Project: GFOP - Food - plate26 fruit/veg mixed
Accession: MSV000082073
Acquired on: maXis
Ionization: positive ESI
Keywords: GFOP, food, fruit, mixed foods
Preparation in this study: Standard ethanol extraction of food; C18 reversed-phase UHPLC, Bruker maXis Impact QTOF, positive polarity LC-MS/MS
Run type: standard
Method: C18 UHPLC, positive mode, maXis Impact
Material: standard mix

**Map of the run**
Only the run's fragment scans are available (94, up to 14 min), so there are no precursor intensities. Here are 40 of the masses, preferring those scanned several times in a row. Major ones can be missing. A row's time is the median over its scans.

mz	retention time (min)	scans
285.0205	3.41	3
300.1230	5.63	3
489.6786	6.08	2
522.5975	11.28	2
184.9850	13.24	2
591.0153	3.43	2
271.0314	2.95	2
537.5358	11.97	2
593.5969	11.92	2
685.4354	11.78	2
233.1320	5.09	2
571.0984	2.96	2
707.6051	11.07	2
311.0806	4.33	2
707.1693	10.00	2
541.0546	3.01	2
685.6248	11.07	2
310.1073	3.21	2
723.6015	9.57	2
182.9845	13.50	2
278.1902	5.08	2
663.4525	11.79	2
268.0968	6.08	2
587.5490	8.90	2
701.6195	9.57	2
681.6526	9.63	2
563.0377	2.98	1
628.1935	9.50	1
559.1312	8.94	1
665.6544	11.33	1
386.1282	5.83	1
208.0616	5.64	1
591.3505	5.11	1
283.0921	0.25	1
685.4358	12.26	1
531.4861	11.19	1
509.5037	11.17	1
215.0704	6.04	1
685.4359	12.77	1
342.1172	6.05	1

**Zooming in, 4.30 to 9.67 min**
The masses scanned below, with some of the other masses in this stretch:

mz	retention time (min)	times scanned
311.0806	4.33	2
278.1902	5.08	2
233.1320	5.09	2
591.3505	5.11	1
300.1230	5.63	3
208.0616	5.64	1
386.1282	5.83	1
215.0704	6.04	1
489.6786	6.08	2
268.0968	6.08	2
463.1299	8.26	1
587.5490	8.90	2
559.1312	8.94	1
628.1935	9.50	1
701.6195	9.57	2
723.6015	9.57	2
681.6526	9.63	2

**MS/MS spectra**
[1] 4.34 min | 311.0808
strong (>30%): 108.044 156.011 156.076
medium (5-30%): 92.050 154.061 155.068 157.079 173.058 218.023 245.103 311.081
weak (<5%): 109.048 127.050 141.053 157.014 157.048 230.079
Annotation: Likely Sulfadimethoxine, COc1cc(NS(=O)(=O)c2ccc(N)cc2)nc(OC)n1 (C12H14N4O4S, [M+H]+).
Ranked candidates for C12H14N4O4S [M+H]+: Sulfadimethoxine, COc1cc(NS(=O)(=O)c2ccc(N)cc2)nc(OC)n1: 79%; sulphamoprine, COc1cc(OC)nc(NS(=O)(=O)c2ccc(N)cc2)n1: 9%; Sulfadoxine, COc1ncnc(NS(=O)(=O)c2ccc(N)cc2)c1OC: 5%; other: 7%

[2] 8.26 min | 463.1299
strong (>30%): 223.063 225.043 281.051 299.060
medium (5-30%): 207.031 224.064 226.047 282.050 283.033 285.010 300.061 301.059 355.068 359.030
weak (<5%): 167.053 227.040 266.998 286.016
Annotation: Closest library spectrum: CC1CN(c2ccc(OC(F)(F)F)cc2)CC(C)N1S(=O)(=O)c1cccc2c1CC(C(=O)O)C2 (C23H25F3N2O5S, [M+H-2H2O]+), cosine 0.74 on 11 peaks; too weak to name it.

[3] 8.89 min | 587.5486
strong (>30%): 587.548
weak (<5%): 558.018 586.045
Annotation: The ion is C36H72N2NaO2+. This ion alone may not settle the call.

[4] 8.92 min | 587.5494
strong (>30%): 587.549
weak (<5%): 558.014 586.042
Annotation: The ion is C36H72N2NaO2+. This ion alone may not settle the call.

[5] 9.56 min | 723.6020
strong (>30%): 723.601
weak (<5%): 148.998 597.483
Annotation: Likely formula C44H80N2O4 ([M+Na]+, ion C44H80N2NaO4+). This ion alone may not settle the call.

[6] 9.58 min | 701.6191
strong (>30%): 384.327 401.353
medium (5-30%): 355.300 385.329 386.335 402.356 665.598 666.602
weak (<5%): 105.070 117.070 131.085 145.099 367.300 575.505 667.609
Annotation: Appears at about the same time as scan 5, and together they fit one molecule, C44H80N2O4, as [M+Na]+ there and [M+H]+ here. The ion is then C44H81N2O4+.
Ranked candidates for C44H80N2O4 [M+H]+: CCCCCCC(O)CCCCCCCCCCC(=O)NCc1cccc(CNC(=O)CCCCCCCCCCC(O)CCCCCC)c1: 28%; CCCCCCC(O)CCCCCCCCCCC(=O)NCc1ccc(CNC(=O)CCCCCCCCCCC(O)CCCCCC)cc1: 17%; CCCCCCCC(O)CCCCCCCCCC(=O)NCc1cccc(CNC(=O)CCCCCCCCCC(O)CCCCCCC)c1: 3%; other: 52%

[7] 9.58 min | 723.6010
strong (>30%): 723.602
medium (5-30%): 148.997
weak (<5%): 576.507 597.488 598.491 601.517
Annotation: Likely formula C44H80N2O4 ([M+Na]+, ion C44H80N2NaO4+). This ion alone may not settle the call.

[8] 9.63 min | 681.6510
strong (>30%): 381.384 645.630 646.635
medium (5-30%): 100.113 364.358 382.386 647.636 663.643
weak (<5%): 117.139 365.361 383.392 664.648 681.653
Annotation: Neutral losses: 2 H2O to 645.630. Tentatively CCCCCCC(O)CCCCCCCCCCC(=O)NCCCCCCNC(=O)CCCCCCCCCCC(O)CCCCCC or a related isomer (C42H84N2O4, [M+H]+).

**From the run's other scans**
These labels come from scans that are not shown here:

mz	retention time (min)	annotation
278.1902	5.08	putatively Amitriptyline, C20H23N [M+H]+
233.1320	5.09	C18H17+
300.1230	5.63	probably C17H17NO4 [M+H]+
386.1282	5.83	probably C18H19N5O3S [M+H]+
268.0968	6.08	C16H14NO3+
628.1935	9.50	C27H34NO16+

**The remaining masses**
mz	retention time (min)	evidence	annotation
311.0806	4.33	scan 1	likely Sulfadimethoxine, C12H14N4O4S [M+H]+, often an added standard
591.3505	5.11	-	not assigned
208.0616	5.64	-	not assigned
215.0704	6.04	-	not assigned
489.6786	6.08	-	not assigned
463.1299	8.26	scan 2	not assigned
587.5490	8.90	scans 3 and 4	probably C36H72N2NaO2+
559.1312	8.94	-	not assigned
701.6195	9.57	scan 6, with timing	probably [M+H]+ of the molecule that gives 723.6015 (C44H80N2O4)
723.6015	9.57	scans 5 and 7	probably C44H80N2O4 [M+Na]+
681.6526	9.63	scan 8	tentatively CCCCCCC(O)CCCCCCCCCCC(=O)NCCCCCCNC(=O)CCCCCCCCCCC(O)CCCCCC or an isomer, C42H84N2O4 [M+H]+, usually a lab contaminant

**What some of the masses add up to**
- At 9.57 min, 2 masses probably come from one molecule, C44H80N2O4: 723.6015 [M+Na]+ and 701.6195 [M+H]+.